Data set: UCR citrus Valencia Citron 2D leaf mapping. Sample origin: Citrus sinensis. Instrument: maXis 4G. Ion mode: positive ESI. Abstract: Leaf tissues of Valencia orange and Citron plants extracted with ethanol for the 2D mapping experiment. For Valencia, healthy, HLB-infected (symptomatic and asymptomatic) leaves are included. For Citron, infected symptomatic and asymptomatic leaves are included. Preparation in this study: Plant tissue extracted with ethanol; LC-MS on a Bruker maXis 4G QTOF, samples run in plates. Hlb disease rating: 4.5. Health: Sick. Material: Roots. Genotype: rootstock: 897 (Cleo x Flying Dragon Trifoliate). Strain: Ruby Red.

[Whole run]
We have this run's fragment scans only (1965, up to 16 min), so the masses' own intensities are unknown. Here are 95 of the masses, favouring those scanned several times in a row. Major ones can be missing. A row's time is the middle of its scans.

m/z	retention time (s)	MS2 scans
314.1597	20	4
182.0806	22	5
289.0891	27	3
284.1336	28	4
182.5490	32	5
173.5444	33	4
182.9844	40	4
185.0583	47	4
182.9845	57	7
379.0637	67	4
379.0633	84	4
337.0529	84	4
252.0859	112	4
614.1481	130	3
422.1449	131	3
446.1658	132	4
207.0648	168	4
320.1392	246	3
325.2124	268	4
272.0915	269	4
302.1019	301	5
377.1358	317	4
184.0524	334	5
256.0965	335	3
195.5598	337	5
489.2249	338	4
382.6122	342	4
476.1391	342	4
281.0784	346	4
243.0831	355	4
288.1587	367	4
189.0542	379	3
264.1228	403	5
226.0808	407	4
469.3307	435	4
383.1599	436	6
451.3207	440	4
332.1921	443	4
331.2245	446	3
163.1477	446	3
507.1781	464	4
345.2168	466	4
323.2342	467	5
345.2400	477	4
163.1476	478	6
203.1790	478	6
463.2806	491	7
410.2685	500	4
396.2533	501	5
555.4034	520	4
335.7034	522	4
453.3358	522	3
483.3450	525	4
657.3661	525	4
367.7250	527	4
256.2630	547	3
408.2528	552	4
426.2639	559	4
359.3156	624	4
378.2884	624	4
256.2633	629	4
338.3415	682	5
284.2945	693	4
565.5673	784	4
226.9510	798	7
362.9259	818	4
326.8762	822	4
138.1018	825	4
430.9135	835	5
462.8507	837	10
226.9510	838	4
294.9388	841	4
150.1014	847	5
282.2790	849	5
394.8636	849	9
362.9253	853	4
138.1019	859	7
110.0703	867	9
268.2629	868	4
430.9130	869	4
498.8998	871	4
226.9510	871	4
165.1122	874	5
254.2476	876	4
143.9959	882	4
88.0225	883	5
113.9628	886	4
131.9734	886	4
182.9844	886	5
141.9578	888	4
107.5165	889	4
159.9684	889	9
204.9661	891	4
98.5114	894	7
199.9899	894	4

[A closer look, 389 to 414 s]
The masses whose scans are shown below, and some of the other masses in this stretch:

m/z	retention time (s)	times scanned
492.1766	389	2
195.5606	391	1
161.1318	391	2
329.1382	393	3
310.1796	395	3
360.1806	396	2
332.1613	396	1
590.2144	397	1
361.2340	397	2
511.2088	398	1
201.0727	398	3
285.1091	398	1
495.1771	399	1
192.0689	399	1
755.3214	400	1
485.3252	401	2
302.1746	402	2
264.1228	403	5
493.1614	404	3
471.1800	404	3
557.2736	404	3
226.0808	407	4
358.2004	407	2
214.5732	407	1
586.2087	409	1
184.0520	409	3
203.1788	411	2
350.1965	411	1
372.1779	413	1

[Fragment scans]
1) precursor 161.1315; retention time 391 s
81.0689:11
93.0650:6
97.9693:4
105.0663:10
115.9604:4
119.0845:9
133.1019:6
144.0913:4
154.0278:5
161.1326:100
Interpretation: Best ion formula, uncertain: C12H17+.

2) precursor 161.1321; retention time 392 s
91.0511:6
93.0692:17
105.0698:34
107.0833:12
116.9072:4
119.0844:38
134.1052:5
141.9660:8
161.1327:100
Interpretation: Composition C12H17+; not identified further. Estimated probability 1.00.
Annotated peaks: 93.0692: C7H9+ loss of C5H8 | 105.0698: C8H9+ loss of C4H8 | 119.0844: C9H11+ loss of C3H6 | 161.1327: C12H17+ (precursor)

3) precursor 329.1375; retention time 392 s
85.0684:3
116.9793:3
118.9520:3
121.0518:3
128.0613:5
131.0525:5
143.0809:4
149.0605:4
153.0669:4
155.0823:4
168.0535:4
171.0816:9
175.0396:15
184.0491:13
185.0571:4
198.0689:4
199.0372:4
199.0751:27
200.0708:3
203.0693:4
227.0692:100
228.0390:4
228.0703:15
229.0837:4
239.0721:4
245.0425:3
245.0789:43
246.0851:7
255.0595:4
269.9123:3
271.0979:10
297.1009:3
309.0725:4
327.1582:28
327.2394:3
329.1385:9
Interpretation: Composition C19H21O5+; not identified further. Estimated probability 1.00. Likely class: Coumarins and derivatives.
Annotated peaks: 149.0605: C9H9O2+ | 171.0816: C12H11O+ | 175.0396: C10H7O3+ | 199.0372: C12H7O3+ | 199.0751: C13H11O2+ | 203.0693: C12H11O3+ | 227.0692: C14H11O3+ | 245.0789: C14H13O4+ loss of C5H8O | 271.0979: C16H15O4+ loss of C3H6O | 329.1385: C19H21O5+ (precursor)
Possible structures for C19H22O6 [M+H-H2O]+ (probability): CC(C)CC(=O)OC1C(O)c2c(ccc3ccc(=O)oc23)OC1(C)C: 0.08 | CC(C)CC(=O)OC1c2c(ccc3ccc(=O)oc23)OC(C)(C)C1O: 0.05 | other: 0.87

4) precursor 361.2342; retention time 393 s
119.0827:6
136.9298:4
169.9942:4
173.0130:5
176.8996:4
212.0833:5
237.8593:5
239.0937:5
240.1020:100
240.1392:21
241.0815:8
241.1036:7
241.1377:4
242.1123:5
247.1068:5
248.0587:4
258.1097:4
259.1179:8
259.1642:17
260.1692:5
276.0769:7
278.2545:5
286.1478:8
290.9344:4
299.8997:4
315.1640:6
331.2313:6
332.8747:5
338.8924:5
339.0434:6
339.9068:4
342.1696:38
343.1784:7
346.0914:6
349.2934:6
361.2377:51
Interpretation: Best ion formula, uncertain: C20H34NaO4+. A better scan would help confirm this. Much of the strong signal is not assigned to this ion.

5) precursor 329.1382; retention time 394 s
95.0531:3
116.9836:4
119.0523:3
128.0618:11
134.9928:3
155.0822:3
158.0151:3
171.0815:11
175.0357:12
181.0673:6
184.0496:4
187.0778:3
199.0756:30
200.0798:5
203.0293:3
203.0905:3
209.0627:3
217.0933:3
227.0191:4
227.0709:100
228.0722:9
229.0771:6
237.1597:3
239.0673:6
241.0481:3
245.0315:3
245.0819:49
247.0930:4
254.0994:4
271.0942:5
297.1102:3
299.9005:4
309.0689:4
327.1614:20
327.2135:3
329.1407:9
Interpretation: Likely formula C19H20O5 ([M+H]+, ion C19H21O5+). A better scan would help confirm this. Estimated probability 0.78.
Annotated peaks: 171.0815: C12H11O+ | 199.0756: C13H11O2+ | 227.0709: C14H11O3+ | 245.0819: C14H13O4+ loss of C5H8O | 271.0942: C16H15O4+ loss of C3H6O | 329.1407: C19H21O5+ (precursor)

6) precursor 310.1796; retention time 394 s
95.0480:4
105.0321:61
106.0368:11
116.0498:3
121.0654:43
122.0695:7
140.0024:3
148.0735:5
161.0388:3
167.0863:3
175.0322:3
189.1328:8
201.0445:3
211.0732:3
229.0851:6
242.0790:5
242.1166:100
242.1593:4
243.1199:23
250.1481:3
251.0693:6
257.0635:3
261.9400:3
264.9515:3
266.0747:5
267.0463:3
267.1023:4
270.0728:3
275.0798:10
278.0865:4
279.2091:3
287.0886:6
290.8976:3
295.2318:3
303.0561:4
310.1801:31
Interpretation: Composition C20H24NO2+; not identified further. A better scan would help confirm this. Estimated probability 0.93.
Annotated peaks: 95.0480: C6H7O+ | 105.0321: C7H5O+ | 121.0654: C8H9O+ | 242.1166: C15H16NO2+ loss of C5H8 | 310.1801: C20H24NO2+ (precursor)

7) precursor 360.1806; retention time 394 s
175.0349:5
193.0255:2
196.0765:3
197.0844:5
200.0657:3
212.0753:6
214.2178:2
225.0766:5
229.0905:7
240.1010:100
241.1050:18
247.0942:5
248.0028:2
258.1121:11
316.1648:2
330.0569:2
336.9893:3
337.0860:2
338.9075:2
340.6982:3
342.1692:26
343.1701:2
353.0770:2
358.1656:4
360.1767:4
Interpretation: Best ion formula, uncertain: C20H26NO5+. Estimated probability 0.71.
Annotated peaks: 225.0766: C11H13O5+ | 240.1010: C15H14NO2+ | 247.0942: C14H15O4+ | 258.1121: C15H16NO3+ | 342.1692: C20H24NO4+ loss of H2O | 360.1767: C20H26NO5+ (precursor)

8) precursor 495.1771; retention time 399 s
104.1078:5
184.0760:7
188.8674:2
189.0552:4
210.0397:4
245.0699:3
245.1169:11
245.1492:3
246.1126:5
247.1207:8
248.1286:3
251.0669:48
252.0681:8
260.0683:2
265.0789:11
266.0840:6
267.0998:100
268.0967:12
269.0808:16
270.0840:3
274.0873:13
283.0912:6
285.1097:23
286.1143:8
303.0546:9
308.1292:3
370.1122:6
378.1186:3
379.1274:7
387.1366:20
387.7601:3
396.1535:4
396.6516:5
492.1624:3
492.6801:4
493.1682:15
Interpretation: Candidate ion formulas, none certain: C26H27N2O8+, score 0.09.

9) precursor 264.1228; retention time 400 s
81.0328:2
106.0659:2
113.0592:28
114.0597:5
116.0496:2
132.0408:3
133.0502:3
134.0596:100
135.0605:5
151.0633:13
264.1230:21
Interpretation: Likely formula C14H17NO4 ([M+H]+, ion C14H18NO4+). Estimated probability 0.98. Likely class: Benzene and substituted derivatives.
Annotated peaks: 113.0592: C6H9O2+ | 134.0596: C8H8NO+ | 264.1230: C14H18NO4+ (precursor)

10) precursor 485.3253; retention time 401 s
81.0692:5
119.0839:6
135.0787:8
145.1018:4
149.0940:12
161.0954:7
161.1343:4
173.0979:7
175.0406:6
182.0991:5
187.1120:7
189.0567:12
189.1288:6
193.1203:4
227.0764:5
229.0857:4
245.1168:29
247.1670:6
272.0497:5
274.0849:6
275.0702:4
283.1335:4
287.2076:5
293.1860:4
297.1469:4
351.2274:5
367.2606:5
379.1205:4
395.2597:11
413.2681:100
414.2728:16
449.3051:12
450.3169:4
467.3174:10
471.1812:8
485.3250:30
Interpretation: Likely formula C30H44O5 ([M+H]+, ion C30H45O5+). Estimated probability 0.84.
Annotated peaks: 81.0692: C6H9+ | 119.0839: C9H11+ | 145.1018: C11H13+ | 161.0954: C11H13O+ | 187.1120: C13H15O+ | 189.1288: C13H17O+ | 245.1168: C15H17O3+ | 247.1670: C16H23O2+ | 283.1335: C18H19O3+ | 297.1469: C19H21O3+ | 367.2606: C25H35O2+ | 395.2597: C26H35O3+ loss of C4H10O2 | 413.2681: C26H37O4+ loss of C4H8O | 449.3051: C30H41O3+ loss of 2 H2O | 467.3174: C30H43O4+ loss of H2O | 485.3250: C30H45O5+ (precursor)

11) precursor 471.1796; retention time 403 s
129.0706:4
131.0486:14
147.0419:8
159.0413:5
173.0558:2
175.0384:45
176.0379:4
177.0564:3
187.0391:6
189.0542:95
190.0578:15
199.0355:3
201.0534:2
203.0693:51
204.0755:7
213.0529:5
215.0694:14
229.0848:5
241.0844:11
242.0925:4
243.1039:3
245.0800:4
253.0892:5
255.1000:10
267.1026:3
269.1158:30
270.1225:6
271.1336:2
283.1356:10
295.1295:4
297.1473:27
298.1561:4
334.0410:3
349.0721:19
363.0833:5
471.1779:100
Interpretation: Likely formula C29H26O6 ([M+H]+, ion C29H27O6+). Estimated probability 0.92. Likely class: Coumarins and derivatives.
Annotated peaks: 129.0706: C10H9+ | 131.0486: C9H7O+ | 175.0384: C10H7O3+ | 187.0391: C11H7O3+ | 189.0542: C11H9O3+ | 203.0693: C12H11O3+ | 213.0529: C13H9O3+ | 215.0694: C13H11O3+ | 229.0848: C14H13O3+ | 241.0844: C15H13O3+ | 255.1000: C16H15O3+ | 269.1158: C17H17O3+ | 297.1473: C19H21O3+ | 349.0721: C20H13O6+ | 363.0833: C21H15O6+ | 471.1779: C29H27O6+ (precursor)

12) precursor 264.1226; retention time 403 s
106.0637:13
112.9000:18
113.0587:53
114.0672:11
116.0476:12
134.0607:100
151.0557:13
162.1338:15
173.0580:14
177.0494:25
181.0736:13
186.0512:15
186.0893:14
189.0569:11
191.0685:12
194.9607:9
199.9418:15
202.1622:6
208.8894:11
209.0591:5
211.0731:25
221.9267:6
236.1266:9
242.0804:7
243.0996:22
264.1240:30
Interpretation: Likely formula C14H17NO4 ([M+H]+, ion C14H18NO4+). Estimated probability 0.72.
Annotated peaks: 106.0637: C7H8N+ | 113.0587: C6H9O2+ | 134.0607: C8H8NO+ | 173.0580: C11H9O2+ loss of C3H9NO2 | 191.0685: C11H11O3+ loss of C3H7NO | 236.1266: C13H18NO3+ loss of CO | 264.1240: C14H18NO4+ (precursor)

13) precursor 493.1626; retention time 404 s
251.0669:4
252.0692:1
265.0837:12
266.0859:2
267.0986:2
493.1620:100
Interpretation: Elutes with scan 11, and the two masses fit one molecule, C29H26O6, as [M+H]+ there and [M+Na]+ here. The ion is then C29H26NaO6+.
Annotated peaks: 251.0669: C14H12NaO3+ | 267.0986: C15H16NaO3+ | 493.1620: C29H26NaO6+ (precursor)

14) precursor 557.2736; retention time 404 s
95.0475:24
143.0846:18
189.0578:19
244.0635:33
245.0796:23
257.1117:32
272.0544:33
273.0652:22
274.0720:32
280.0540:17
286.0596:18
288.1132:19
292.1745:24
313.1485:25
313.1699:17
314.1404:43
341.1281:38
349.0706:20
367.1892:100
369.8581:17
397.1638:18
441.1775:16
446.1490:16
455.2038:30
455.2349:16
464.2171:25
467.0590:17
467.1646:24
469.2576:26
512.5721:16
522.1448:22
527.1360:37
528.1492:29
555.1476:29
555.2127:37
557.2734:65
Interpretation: Best ion formula, uncertain: C29H42NaO9+. A better scan would help confirm this. Much of the strong signal is not assigned to this ion.

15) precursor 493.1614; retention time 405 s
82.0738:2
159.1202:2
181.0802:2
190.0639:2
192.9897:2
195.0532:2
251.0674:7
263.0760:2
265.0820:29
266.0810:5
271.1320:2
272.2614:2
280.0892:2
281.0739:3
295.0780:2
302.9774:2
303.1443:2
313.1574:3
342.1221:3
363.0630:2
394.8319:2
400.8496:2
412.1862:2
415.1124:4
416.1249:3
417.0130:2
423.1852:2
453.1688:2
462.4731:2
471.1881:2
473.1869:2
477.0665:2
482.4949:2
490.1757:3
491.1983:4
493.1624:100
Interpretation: Elutes with scan 11, and the two masses fit one molecule, C29H26O6, as [M+H]+ there and [M+Na]+ here. The ion is then C29H26NaO6+.
Annotated peaks: 251.0674: C14H12NaO3+ | 265.0820: C15H14NaO3+ | 363.0630: C22H12NaO4+ | 415.1124: C23H20NaO6+ loss of C6H6 | 493.1624: C29H26NaO6+ (precursor)

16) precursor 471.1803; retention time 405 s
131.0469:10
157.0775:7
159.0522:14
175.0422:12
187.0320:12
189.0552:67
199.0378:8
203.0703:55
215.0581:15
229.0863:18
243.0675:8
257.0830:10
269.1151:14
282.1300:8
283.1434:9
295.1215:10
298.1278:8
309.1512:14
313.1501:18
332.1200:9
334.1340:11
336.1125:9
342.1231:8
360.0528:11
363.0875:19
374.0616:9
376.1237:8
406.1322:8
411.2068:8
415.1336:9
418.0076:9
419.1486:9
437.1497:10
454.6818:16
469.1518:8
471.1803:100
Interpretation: Composition C29H27O6+; not identified further. A better scan would help confirm this.

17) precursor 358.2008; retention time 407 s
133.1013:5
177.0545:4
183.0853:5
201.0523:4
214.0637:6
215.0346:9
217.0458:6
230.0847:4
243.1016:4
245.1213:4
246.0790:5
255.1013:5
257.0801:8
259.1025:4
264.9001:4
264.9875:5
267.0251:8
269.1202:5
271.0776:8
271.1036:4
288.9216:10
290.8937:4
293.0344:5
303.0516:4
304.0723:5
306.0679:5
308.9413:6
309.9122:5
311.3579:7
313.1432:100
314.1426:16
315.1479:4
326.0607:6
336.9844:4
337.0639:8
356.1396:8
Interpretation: Best ion formula, uncertain: C21H28NO4+. Estimated probability 0.58.
Annotated peaks: 133.1013: C10H13+ | 177.0545: C10H9O3+ | 215.0346: C12H7O4+ | 255.1013: C16H15O3+ | 257.0801: C15H13O4+ | 313.1432: C19H21O4+ loss of C2H7N

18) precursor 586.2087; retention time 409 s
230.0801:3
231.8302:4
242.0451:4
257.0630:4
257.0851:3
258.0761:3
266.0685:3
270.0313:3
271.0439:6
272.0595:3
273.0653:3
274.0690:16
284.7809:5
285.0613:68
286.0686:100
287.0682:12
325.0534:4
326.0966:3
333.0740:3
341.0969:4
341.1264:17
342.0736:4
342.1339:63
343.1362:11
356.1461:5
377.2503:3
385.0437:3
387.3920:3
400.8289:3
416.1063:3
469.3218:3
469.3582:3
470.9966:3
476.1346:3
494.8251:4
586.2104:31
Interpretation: Likely formula C33H31NO9 ([M+H]+, ion C33H32NO9+). Estimated probability 0.93. Likely class: Quinolines and derivatives.
Annotated peaks: 257.0630: C11H13O7+ | 271.0439: C11H11O8+ | 274.0690: C14H12NO5+ | 285.0613: C12H13O8+ | 325.0534: C14H13O9+ | 342.1339: C19H20NO5+ | 586.2104: C33H32NO9+ (precursor)

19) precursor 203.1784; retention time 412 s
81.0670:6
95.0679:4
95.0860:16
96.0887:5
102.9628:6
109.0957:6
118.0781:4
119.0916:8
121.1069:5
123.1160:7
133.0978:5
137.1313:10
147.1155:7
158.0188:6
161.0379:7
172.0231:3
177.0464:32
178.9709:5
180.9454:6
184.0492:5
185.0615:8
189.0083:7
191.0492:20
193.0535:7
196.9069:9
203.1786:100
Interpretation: Best ion formula, uncertain: C15H23+. A better scan would help confirm this.

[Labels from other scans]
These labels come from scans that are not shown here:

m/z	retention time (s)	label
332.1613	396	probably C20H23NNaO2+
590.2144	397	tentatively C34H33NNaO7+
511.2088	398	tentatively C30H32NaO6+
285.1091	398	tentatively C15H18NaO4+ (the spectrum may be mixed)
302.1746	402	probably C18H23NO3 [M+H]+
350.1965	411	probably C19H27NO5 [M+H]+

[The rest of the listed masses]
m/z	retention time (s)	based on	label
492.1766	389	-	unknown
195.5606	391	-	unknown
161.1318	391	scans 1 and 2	tentatively C12H17+
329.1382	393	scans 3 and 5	probably C19H20O5 [M+H]+
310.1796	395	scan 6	probably C20H24NO2+
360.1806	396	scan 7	tentatively C20H26NO5+
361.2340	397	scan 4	tentatively C20H34NaO4+ (the spectrum may be mixed)
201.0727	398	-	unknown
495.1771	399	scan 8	unknown
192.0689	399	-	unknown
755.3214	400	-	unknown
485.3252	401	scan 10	probably C30H44O5 [M+H]+
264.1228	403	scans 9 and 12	probably C14H17NO4 [M+H]+
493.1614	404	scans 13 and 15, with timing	probably [M+Na]+ of the molecule that gives 471.1800 (C29H26O6)
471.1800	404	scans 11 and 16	probably C29H26O6 [M+H]+
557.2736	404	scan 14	tentatively C29H42NaO9+ (the spectrum may be mixed)
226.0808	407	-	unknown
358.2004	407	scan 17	tentatively C21H28NO4+
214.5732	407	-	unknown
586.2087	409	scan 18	probably C33H31NO9 [M+H]+
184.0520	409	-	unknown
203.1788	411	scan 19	tentatively C15H23+
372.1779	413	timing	probably [M+Na]+ of the molecule that gives 350.1965 (C19H27NO5)

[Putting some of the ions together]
- At 404 s, 2 masses probably come from one molecule, C29H26O6: 471.1800 [M+H]+ and 493.1614 [M+Na]+.
- At 411 s, 2 masses probably come from one molecule, C19H27NO5: 350.1965 [M+H]+ and 372.1779 [M+Na]+.